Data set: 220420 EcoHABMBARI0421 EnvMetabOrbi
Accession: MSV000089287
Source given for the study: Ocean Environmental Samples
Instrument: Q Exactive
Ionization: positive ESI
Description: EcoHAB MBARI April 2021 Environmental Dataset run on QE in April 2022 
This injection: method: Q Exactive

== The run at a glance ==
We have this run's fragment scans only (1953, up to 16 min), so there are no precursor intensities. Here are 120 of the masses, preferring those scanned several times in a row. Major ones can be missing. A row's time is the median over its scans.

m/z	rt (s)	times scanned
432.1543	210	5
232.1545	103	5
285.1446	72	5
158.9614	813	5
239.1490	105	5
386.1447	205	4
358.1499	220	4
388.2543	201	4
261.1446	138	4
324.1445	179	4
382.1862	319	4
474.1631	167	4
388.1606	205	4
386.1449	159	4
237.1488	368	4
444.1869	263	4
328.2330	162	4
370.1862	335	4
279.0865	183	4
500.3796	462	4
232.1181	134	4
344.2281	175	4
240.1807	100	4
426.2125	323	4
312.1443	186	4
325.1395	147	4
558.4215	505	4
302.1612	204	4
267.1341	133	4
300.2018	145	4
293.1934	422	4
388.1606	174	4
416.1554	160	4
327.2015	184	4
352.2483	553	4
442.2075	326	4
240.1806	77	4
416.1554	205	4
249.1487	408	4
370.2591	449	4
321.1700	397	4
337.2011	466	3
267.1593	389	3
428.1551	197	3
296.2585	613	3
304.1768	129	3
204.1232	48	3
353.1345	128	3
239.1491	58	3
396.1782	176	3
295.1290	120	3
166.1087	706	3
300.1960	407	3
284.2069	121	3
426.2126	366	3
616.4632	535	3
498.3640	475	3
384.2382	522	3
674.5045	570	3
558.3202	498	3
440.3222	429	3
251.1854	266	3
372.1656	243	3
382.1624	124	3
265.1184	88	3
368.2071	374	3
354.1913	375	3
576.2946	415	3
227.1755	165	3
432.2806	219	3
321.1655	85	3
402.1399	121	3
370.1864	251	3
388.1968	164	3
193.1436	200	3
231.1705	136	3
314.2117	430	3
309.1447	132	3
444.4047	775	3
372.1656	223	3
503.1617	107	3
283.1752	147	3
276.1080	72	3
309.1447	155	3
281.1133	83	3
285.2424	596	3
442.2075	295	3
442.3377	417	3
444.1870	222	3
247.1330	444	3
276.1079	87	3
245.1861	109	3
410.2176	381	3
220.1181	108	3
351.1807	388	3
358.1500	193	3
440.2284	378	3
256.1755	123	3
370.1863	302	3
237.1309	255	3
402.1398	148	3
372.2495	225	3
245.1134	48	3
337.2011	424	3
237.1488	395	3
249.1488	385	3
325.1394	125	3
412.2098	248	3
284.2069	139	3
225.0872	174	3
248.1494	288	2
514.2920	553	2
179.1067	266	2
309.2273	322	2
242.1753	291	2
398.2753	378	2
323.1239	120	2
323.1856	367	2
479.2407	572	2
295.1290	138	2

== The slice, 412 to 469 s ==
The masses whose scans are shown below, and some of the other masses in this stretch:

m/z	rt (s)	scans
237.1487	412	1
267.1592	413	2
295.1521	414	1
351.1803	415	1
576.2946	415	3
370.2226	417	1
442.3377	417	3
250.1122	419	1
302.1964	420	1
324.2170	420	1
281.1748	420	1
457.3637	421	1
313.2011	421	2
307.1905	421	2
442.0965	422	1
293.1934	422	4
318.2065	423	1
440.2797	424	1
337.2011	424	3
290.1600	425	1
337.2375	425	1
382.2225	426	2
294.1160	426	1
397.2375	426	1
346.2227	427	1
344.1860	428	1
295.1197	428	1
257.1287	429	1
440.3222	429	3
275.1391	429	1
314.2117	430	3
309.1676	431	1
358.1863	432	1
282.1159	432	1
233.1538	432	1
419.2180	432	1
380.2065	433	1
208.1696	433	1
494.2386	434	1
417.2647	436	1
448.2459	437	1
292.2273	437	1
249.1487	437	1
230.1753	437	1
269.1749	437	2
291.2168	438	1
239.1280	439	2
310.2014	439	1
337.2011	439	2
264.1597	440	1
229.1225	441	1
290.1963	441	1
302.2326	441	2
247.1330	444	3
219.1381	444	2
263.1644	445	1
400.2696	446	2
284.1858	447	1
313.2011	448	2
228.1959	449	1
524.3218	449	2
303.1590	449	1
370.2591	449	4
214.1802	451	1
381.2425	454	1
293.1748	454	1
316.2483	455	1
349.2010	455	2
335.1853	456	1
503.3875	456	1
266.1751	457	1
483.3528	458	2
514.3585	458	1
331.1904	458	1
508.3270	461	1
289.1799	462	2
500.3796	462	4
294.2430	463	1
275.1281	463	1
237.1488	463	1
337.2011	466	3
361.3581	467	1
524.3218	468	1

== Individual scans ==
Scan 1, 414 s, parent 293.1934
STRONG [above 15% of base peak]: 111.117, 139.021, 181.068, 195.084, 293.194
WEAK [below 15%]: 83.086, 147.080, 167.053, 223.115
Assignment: The ion is C18H29OS+. Estimated probability 0.99.
Peak assignments:
- 111.117 C8H15+
- 139.021 C7H7OS+
- 167.053 C9H11OS+
- 181.068 C10H13OS+
- 195.084 C11H15OS+ (C7H14 lost)
- 223.115 C13H19OS+ (C5H10 lost)
- 293.194 C18H29OS+ (precursor)

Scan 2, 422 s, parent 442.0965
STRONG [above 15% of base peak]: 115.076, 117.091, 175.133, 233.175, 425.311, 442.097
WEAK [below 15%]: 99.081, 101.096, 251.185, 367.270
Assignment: Fragments with one fitting formula: 117.091 C6H13O2+, 115.076 C6H11O2+, 101.096 C6H13O+, 99.081 C6H11O+.

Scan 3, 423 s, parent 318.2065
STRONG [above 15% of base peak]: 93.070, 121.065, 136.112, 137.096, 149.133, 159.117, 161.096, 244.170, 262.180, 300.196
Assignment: The ion is C19H28NO3+. Estimated probability 0.99.
Peak assignments:
- 93.070 C7H9+
- 121.065 C8H9O+
- 136.112 C9H14N+
- 137.096 C9H13O+
- 149.133 C11H17+
- 159.117 C12H15+
- 161.096 C11H13O+
- 244.170 C16H22NO+ (C3H6O2 lost)
- 262.180 C16H24NO2+ (C3H4O lost)
- 300.196 C19H26NO2+ (H2O lost)

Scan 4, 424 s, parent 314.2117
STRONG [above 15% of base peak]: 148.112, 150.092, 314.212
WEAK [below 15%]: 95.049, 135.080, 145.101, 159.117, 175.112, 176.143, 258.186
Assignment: Tentative composition C20H28NO2+. Estimated probability 0.79.
Peak assignments:
- 95.049 C6H7O+
- 135.080 C9H11O+
- 145.101 C11H13+
- 148.112 C10H14N+
- 150.092 C9H12NO+
- 159.117 C12H15+
- 175.112 C12H15O+
- 176.143 C12H18N+
- 258.186 C17H24NO+ (C3H4O lost)
- 314.212 C20H28NO2+ (precursor)

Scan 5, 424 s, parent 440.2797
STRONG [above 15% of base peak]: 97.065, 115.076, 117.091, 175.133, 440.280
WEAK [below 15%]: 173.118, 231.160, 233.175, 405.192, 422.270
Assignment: Ion C27H38NO4+; neutral C27H37NO4, RDBE 10; structure open.
Peak assignments:
- 97.065 C6H9O+
- 115.076 C6H11O2+
- 117.091 C6H13O2+
- 173.118 C9H17O3+
- 175.133 C9H19O3+
- 231.160 C12H23O4+
- 233.175 C12H25O4+
- 422.270 C27H36NO3+ (H2O lost)
- 440.280 C27H38NO4+ (precursor)

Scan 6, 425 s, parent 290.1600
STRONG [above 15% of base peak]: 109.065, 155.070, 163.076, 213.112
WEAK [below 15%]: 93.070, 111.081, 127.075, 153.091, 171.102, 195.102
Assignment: Likely formula C13H20O6 ([M+NH4]+, ion C13H24NO6+). Estimated probability 0.97.
Peak assignments:
- 93.070 C7H9+
- 109.065 C7H9O+
- 111.081 C7H11O+
- 127.075 C7H11O2+
- 153.091 C9H13O2+
- 155.070 C8H11O3+
- 163.076 C10H11O2+
- 171.102 C9H15O3+
- 195.102 C11H15O3+
- 213.112 C11H17O4+ (C2H7NO2 lost)

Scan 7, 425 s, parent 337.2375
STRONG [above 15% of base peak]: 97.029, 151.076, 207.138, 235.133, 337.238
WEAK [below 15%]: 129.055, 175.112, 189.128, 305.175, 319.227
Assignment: The ion is C20H33O4+. Estimated probability 0.98.
Peak assignments:
- 97.029 C5H5O2+
- 129.055 C6H9O3+
- 151.076 C9H11O2+
- 175.112 C12H15O+
- 189.128 C13H17O+
- 207.138 C13H19O2+
- 235.133 C14H19O3+
- 319.227 C20H31O3+ (H2O lost)
- 337.238 C20H33O4+ (precursor)

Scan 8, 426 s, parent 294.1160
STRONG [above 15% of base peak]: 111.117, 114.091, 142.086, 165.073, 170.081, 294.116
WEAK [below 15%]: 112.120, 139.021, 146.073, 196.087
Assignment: Likely formula C15H19NO3S ([M+H]+, ion C15H20NO3S+). Estimated probability 0.97.
Peak assignments:
- 111.117 C8H15+
- 114.091 C6H12NO+
- 139.021 C7H7OS+
- 142.086 C7H12NO2+
- 146.073 C10H10O+•
- 165.073 C10H13S+
- 170.081 C8H12NO3+
- 294.116 C15H20NO3S+ (precursor)

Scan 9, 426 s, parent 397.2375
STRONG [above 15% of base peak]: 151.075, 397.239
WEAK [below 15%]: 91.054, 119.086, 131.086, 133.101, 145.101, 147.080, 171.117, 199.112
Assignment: The ion is C25H33O4+. Estimated probability 1.00.
Peak assignments:
- 91.054 C7H7+
- 119.086 C9H11+
- 131.086 C10H11+
- 133.101 C10H13+
- 145.101 C11H13+
- 147.080 C10H11O+
- 151.075 C9H11O2+
- 171.117 C13H15+
- 199.112 C14H15O+
- 397.239 C25H33O4+ (precursor)

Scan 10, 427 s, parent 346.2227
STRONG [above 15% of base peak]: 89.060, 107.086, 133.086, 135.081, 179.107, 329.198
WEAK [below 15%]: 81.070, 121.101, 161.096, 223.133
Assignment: The ion is C17H32NO6+. Estimated probability 1.00.
Peak assignments:
- 81.070 C6H9+
- 89.060 C4H9O2+
- 107.086 C8H11+
- 121.101 C9H13+
- 133.086 C6H13O3+
- 135.081 C9H11O+
- 161.096 C11H13O+
- 179.107 C11H15O2+

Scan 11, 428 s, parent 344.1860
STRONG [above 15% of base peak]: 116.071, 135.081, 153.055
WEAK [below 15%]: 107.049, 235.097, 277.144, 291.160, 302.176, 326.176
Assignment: The ion is C20H26NO4+. Estimated probability 1.00.
Peak assignments:
- 107.049 C7H7O+
- 116.071 C5H10NO2+
- 135.081 C9H11O+
- 153.055 C8H9O3+
- 235.097 C13H15O4+
- 277.144 C16H21O4+ (C4H5N lost)
- 291.160 C17H23O4+ (C3H3N lost)
- 326.176 C20H24NO3+ (H2O lost)

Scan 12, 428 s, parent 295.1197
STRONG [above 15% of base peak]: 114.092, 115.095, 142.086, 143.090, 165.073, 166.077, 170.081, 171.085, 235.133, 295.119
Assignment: Neutral losses: C5H7NO3 to 166.077. Fragments with one fitting formula: 142.086 C7H12NO2+, 114.092 C6H12NO+.

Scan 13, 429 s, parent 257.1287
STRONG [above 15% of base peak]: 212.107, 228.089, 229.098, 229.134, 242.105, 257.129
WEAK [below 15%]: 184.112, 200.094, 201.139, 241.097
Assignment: The ion is C15H17N2O2+. Estimated probability 1.00.
Peak assignments:
- 184.112 C13H14N+ (C2H3NO2 lost)
- 200.094 C12H12N2O+•
- 201.139 C13H17N2+ (C2O2 lost)
- 212.107 C14H14NO+ (CH3NO lost)
- 228.089 C13H12N2O2+•
- 229.098 C13H13N2O2+ (C2H4 lost)
- 229.134 C14H17N2O+ (CO lost)
- 241.097 C14H13N2O2+ (CH4 lost)
- 242.105 C14H14N2O2+•
- 257.129 C15H17N2O2+ (precursor)

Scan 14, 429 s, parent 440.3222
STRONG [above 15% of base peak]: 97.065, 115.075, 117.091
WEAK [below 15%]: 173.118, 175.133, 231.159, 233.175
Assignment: Likely formula C21H42O8 ([M+NH4]+, ion C21H46NO8+). Estimated probability 0.99. Likely class: Organooxygen compounds.
Peak assignments:
- 97.065 C6H9O+
- 115.075 C6H11O2+
- 117.091 C6H13O2+
- 173.118 C9H17O3+
- 175.133 C9H19O3+
- 231.159 C12H23O4+
- 233.175 C12H25O4+
Structure candidates for C21H42O8 [M+NH4]+, most likely first:
- CC(O)COC(C)COC(C)COC(C)COC(C)COC(C)COCC1CO1 (in silico) (0.13)
- something else (0.87)

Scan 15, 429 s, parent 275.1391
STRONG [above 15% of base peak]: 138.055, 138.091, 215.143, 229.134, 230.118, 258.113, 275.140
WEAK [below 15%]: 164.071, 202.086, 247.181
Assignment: Likely formula C15H18N2O3 ([M+H]+, ion C15H19N2O3+). Estimated probability 0.83.
Peak assignments:
- 138.055 C7H8NO2+
- 138.091 C8H12NO+
- 164.071 C9H10NO2+
- 202.086 C12H12NO2+ (C3H7NO lost)
- 229.134 C14H17N2O+ (CH2O2 lost)
- 230.118 C14H16NO2+ (CH3NO lost)
- 258.113 C15H16NO3+ (NH3 lost)
- 275.140 C15H19N2O3+ (precursor)

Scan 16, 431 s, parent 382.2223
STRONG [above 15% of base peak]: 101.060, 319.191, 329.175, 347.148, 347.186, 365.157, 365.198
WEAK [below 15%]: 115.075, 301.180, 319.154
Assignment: Likely formula C20H28O6 ([M+NH4]+, ion C20H32NO6+). This scan alone may not settle the call. Estimated probability 0.90.
Peak assignments:
- 101.060 C5H9O2+
- 115.075 C6H11O2+
- 301.180 C19H25O3+
- 319.154 C18H23O5+
- 319.191 C19H27O4+ (CH5NO2 lost)
- 329.175 C20H25O4+ (2 H2O + NH3 lost)
- 347.186 C20H27O5+ (H2O + NH3 lost)

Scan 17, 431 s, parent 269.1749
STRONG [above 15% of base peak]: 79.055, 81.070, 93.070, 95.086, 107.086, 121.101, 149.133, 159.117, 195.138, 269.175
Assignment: The ion is C15H25O4+. Estimated probability 1.00.
Peak assignments:
- 79.055 C6H7+
- 81.070 C6H9+
- 93.070 C7H9+
- 95.086 C7H11+
- 107.086 C8H11+
- 121.101 C9H13+
- 149.133 C11H17+
- 159.117 C12H15+
- 195.138 C12H19O2+ (C3H6O2 lost)
- 269.175 C15H25O4+ (precursor)

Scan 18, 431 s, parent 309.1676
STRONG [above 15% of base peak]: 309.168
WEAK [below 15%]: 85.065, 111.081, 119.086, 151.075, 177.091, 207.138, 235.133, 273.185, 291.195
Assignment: Fragments with one fitting formula: 119.086 C9H11+, 111.081 C7H11O+, 85.065 C5H9O+.

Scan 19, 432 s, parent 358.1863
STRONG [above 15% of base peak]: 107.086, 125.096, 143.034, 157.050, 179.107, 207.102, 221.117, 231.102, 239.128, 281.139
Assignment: Likely formula C17H24O7 ([M+NH4]+, ion C17H28NO7+). Estimated probability 0.99.
Peak assignments:
- 107.086 C8H11+
- 125.096 C8H13O+
- 143.034 C6H7O4+
- 157.050 C7H9O4+
- 179.107 C11H15O2+
- 207.102 C12H15O3+
- 221.117 C13H17O3+
- 231.102 C14H15O3+
- 239.128 C13H19O4+
- 281.139 C15H21O5+ (C2H7NO2 lost)

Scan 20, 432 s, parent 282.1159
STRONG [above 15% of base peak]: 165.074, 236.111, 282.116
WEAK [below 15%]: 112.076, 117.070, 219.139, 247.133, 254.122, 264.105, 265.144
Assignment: Likely formula C14H19NO3S ([M+H]+, ion C14H20NO3S+). Estimated probability 0.84.
Peak assignments:
- 112.076 C6H10NO+
- 117.070 C9H9+
- 165.074 C10H13S+
- 236.111 C13H18NOS+ (CH2O2 lost)
- 264.105 C14H18NO2S+ (H2O lost)
- 282.116 C14H20NO3S+ (precursor)

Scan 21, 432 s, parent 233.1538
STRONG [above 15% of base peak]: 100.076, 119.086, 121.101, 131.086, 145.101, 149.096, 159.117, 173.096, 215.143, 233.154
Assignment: The ion is C15H21O2+. Estimated probability 1.00.
Peak assignments:
- 119.086 C9H11+
- 121.101 C9H13+
- 131.086 C10H11+
- 145.101 C11H13+ (C4H8O2 lost)
- 149.096 C10H13O+ (C5H8O lost)
- 159.117 C12H15+ (C3H6O2 lost)
- 173.096 C12H13O+ (C3H8O lost)
- 215.143 C15H19O+ (H2O lost)
- 233.154 C15H21O2+ (precursor)

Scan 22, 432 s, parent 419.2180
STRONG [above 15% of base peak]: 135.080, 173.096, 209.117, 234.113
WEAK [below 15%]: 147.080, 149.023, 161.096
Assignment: Likely formula C22H27NO6 ([M+NH4]+, ion C22H31N2O6+). Estimated probability 0.97.
Peak assignments:
- 135.080 C9H11O+
- 147.080 C10H11O+
- 161.096 C11H13O+
- 173.096 C12H13O+
- 209.117 C12H17O3+
- 234.113 C13H16NO3+
Structure candidates for C22H27NO6 [M+NH4]+, most likely first:
- CC(C)(c1ccc(OCC(O)CO)cc1)c1ccc(OCC2CNC(=O)O2)cc1 (in silico) (0.19)
- something else (0.81)

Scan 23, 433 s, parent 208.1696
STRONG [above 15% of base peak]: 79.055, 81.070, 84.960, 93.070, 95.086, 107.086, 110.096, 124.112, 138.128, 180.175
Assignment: Tentative composition C13H22NO+. Estimated probability 0.58.
Peak assignments:
- 79.055 C6H7+
- 81.070 C6H9+
- 93.070 C7H9+
- 95.086 C7H11+
- 107.086 C8H11+
- 110.096 C7H12N+ (C6H10O lost)
- 124.112 C8H14N+ (C5H8O lost)
- 138.128 C9H16N+ (C4H6O lost)
- 180.175 C12H22N+ (CO lost)
Structure candidates for C13H23NO2 [M+H-H2O]+, most likely first:
- 12-cyanododecanoic acid, N#CCCCCCCCCCCCC(=O)O (0.11)
- something else (0.89)

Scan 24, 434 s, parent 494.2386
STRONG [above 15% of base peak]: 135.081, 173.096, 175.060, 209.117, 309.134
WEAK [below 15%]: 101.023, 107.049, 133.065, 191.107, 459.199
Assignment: Likely formula C25H32O9 ([M+NH4]+, ion C25H36NO9+). Estimated probability 0.99. Likely class: Benzene and substituted derivatives.
Peak assignments:
- 101.023 C4H5O3+
- 133.065 C9H9O+
- 135.081 C9H11O+
- 173.096 C12H13O+
- 175.060 C7H11O5+
- 191.107 C12H15O2+
- 209.117 C12H17O3+
- 309.134 C16H21O6+

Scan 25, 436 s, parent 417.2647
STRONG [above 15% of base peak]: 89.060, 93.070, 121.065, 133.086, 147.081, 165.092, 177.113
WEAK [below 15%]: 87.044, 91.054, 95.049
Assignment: Tentative composition C25H37O5+. Estimated probability 0.54.
Peak assignments:
- 87.044 C4H7O2+
- 91.054 C7H7+
- 93.070 C7H9+
- 95.049 C6H7O+
- 121.065 C8H9O+
- 147.081 C10H11O+
- 165.092 C10H13O2+

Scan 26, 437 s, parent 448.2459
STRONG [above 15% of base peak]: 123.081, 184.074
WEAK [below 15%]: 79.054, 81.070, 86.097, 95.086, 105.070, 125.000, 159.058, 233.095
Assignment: Fragments with one fitting formula: 123.081 C8H11O+, 95.086 C7H11+, 86.097 C5H12N+, 81.070 C6H9+.

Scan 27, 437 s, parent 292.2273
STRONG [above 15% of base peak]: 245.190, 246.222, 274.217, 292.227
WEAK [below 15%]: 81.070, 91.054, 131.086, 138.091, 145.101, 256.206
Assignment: The ion is C18H30NO2+. Estimated probability 1.00.
Peak assignments:
- 81.070 C6H9+
- 91.054 C7H7+
- 131.086 C10H11+
- 138.091 C8H12NO+
- 145.101 C11H13+
- 245.190 C17H25O+ (CH5NO lost)
- 246.222 C17H28N+ (CH2O2 lost)
- 256.206 C18H26N+ (2 H2O lost)
- 274.217 C18H28NO+ (H2O lost)
- 292.227 C18H30NO2+ (precursor)

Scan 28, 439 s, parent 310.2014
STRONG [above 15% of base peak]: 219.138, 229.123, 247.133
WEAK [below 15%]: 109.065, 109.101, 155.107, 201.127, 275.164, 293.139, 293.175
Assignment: Likely formula C17H24O4 ([M+NH4]+, ion C17H28NO4+). Estimated probability 0.98.
Peak assignments:
- 109.065 C7H9O+
- 109.101 C8H13+
- 155.107 C9H15O2+
- 201.127 C14H17O+
- 219.138 C14H19O2+ (C3H9NO2 lost)
- 229.123 C15H17O2+
- 247.133 C15H19O3+
- 275.164 C17H23O3+ (H2O + NH3 lost)
- 293.175 C17H25O4+ (NH3 lost)

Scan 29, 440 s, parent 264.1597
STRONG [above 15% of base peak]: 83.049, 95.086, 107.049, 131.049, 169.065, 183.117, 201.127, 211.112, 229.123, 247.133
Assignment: Likely formula C15H18O3 ([M+NH4]+, ion C15H22NO3+). Estimated probability 0.97.
Peak assignments:
- 83.049 C5H7O+
- 95.086 C7H11+
- 107.049 C7H7O+
- 131.049 C9H7O+
- 169.065 C12H9O+
- 183.117 C14H15+
- 201.127 C14H17O+ (CH5NO2 lost)
- 211.112 C15H15O+ (2 H2O + NH3 lost)
- 229.123 C15H17O2+ (H2O + NH3 lost)
- 247.133 C15H19O3+ (NH3 lost)

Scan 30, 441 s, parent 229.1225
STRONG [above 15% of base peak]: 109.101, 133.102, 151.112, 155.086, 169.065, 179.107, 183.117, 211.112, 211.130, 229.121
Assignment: Appears at about the same time as scan 29, and the two masses fit one molecule, C15H18O3, as [M+NH4]+ there and [M+H-H2O]+ here. That would make the ion C15H17O2+.
Peak assignments:
- 109.101 C8H13+
- 133.102 C10H13+ (C5H4O2 lost)
- 155.086 C12H11+ (C3H6O2 lost)
- 169.065 C12H9O+ (C3H8O lost)
- 179.107 C11H15O2+ (C4H2 lost)
- 183.117 C14H15+ (CH2O2 lost)
- 211.112 C15H15O+ (H2O lost)
- 229.121 C15H17O2+ (precursor)

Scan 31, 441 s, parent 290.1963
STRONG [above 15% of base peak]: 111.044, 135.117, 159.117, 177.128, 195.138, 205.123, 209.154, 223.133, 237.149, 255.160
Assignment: The ion is C14H28NO5+. Estimated probability 1.00.
Peak assignments:
- 111.044 C6H7O2+
- 135.117 C10H15+
- 159.117 C12H15+
- 177.128 C12H17O+
- 195.138 C12H19O2+
- 205.123 C13H17O2+
- 209.154 C13H21O2+
- 223.133 C13H19O3+
- 237.149 C14H21O3+ (2 H2O + NH3 lost)
- 255.160 C14H23O4+ (H2O + NH3 lost)

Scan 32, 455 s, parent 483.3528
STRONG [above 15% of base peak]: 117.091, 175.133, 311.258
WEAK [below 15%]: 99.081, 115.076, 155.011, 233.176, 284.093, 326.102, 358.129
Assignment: [M+H]+ of C24H50O9; probably PPG (8), CC(O)COC(C)COC(C)COC(C)COC(C)COC(C)COC(C)COC(C)CO or a near isomer. Estimated probability 0.85. Likely class: Organooxygen compounds.
Peak assignments:
- 99.081 C6H11O+
- 115.076 C6H11O2+
- 117.091 C6H13O2+
- 175.133 C9H19O3+
- 233.176 C12H25O4+
Structure candidates for C24H50O9 [M+H]+, most likely first:
- PPG (8), CC(O)COC(C)COC(C)COC(C)COC(C)COC(C)COC(C)COC(C)CO (0.31)
- CC(O)COC(C)COC(C)COC(C)COCC(C)OCC(C)OCC(C)OCC(C)O (0.06)
- something else (0.63)

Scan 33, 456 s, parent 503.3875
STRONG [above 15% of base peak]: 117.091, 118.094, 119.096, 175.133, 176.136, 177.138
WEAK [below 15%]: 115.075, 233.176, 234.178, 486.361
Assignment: Neutral losses: NH3 to 486.361. Fragments with one fitting formula: 117.091 C6H13O2+, 115.075 C6H11O2+.

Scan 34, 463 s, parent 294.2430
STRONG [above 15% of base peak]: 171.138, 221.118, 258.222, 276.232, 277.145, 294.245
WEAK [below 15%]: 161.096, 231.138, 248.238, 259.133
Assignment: The ion is C18H32NO2+. Estimated probability 0.98.
Peak assignments:
- 161.096 C11H13O+
- 171.138 C10H19O2+
- 248.238 C17H30N+ (CH2O2 lost)
- 258.222 C18H28N+ (2 H2O lost)
- 276.232 C18H30NO+ (H2O lost)
- 294.245 C18H32NO2+ (precursor)

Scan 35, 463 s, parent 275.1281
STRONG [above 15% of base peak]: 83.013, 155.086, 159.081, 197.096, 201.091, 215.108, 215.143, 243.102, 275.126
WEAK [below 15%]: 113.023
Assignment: The ion is C16H19O4+. Estimated probability 1.00.
Peak assignments:
- 83.013 C4H3O2+
- 113.023 C5H5O3+
- 155.086 C12H11+
- 159.081 C11H11O+
- 197.096 C14H13O+ (C2H6O3 lost)
- 201.091 C13H13O2+ (C3H6O2 lost)
- 215.108 C14H15O2+ (C2H4O2 lost)
- 243.102 C15H15O3+ (CH4O lost)
- 275.126 C16H19O4+ (precursor)

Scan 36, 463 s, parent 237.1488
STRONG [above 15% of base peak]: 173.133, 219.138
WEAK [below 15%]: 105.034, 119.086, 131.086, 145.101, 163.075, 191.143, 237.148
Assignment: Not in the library, but it fragments like 9a-hydroxy-3,4a,5-trimethyl-5,6,7,8,8a,9-hexahydro-4H-benzo[f][1]benzofuran-2-one (CC1=C2CC3(C)C(C)CCCC3CC2(O)OC1=O) offset by -14.0157 = -CH2. That gives C14H20O3 ([M+H]+). The scaffold is a hypothesis.
Peak assignments:
- 105.034 C7H5O+
- 119.086 C9H11+
- 131.086 C10H11+
- 145.101 C11H13+ (C3H8O3 lost)
- 163.075 C10H11O2+ (C4H10O lost)
- 173.133 C13H17+ (CH2O2 + H2O lost)
- 191.143 C13H19O+ (CH2O2 lost)
- 219.138 C14H19O2+ (H2O lost)
- 237.148 C14H21O3+ (precursor)

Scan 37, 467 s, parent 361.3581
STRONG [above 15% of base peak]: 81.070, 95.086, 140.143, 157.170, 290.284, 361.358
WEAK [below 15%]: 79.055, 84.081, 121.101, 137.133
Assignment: Likely formula C24H44N2 ([M+H]+, ion C24H45N2+). Estimated probability 0.94.
Peak assignments:
- 79.055 C6H7+
- 81.070 C6H9+
- 84.081 C5H10N+
- 95.086 C7H11+
- 121.101 C9H13+
- 137.133 C10H17+
- 140.143 C9H18N+
- 157.170 C9H21N2+
- 290.284 C20H36N+ (C4H9N lost)
- 361.358 C24H45N2+ (precursor)
Structure candidates for C24H44N2 [M+H]+, most likely first:
- CC(C)=CCCC(C)=CCCC(C)=CCN(CC=C(C)C)CCCCN (in silico) (0.21)
- something else (0.79)

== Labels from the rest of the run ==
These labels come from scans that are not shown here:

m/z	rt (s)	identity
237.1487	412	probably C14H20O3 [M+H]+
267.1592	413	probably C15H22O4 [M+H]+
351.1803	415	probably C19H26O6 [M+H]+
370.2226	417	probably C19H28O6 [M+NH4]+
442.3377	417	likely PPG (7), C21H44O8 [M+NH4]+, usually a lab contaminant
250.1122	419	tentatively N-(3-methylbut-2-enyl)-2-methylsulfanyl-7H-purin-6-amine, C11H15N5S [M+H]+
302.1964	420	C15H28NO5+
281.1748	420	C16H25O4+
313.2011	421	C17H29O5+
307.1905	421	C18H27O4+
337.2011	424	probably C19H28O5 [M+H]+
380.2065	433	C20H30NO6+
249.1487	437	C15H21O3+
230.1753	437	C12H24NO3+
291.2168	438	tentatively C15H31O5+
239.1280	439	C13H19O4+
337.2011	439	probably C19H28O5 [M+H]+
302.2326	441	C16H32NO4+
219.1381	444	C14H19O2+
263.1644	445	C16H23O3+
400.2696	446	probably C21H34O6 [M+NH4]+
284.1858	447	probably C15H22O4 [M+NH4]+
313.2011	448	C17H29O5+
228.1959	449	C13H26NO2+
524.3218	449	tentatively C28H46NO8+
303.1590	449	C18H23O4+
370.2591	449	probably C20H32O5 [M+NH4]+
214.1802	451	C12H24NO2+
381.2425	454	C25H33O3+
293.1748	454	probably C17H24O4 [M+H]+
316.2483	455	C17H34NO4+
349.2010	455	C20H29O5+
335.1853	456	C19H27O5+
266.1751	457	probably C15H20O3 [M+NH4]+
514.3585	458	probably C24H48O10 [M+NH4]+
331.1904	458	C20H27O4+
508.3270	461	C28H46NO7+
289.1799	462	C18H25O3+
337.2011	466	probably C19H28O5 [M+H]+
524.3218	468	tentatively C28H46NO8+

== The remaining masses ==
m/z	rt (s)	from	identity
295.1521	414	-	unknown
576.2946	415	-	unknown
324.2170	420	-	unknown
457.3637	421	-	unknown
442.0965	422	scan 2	unknown
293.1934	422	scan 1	C18H29OS+
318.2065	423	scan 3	C19H28NO3+
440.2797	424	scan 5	C27H38NO4+
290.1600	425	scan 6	probably C13H20O6 [M+NH4]+
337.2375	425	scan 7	C20H33O4+
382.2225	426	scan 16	probably C20H28O6 [M+NH4]+
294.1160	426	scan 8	probably C15H19NO3S [M+H]+
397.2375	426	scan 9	C25H33O4+
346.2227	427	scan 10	C17H32NO6+
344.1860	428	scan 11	C20H26NO4+
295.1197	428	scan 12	unknown
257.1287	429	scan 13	C15H17N2O2+
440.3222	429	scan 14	probably C21H42O8 [M+NH4]+
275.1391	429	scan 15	probably C15H18N2O3 [M+H]+
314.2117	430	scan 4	tentatively C20H28NO2+
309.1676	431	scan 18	unknown
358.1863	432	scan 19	probably C17H24O7 [M+NH4]+
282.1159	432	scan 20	probably C14H19NO3S [M+H]+
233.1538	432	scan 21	C15H21O2+
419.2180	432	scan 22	probably C22H27NO6 [M+NH4]+
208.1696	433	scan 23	tentatively C13H22NO+
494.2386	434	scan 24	probably C25H32O9 [M+NH4]+
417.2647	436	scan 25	tentatively C25H37O5+
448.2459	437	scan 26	unknown
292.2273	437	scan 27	C18H30NO2+
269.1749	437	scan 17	C15H25O4+
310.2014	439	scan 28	probably C17H24O4 [M+NH4]+
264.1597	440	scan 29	probably C15H18O3 [M+NH4]+
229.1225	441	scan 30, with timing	probably [M+H-H2O]+ of the molecule that gives 264.1597 (C15H18O3)
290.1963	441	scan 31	C14H28NO5+
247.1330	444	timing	probably [M+H]+ of the molecule that gives 264.1597 (C15H18O3)
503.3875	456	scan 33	unknown
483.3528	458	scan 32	likely PPG (8) or an isomer, C24H50O9 [M+H]+, usually a lab contaminant
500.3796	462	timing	probably [M+NH4]+ of the molecule that gives 483.3528 (likely PPG (8) or an isomer), usually a lab contaminant
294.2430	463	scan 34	C18H32NO2+
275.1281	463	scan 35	C16H19O4+
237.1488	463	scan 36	probably C14H20O3 [M+H]+
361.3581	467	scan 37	probably C24H44N2 [M+H]+

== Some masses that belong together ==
- At 440 s, 3 masses probably come from one molecule, C15H18O3: 264.1597 [M+NH4]+, 247.1330 [M+H]+ and 229.1225 [M+H-H2O]+.
- At 458 s, 2 masses probably come from one molecule, likely PPG (8) or an isomer (C24H50O9), usually a lab contaminant: 483.3528 [M+H]+ and 500.3796 [M+NH4]+.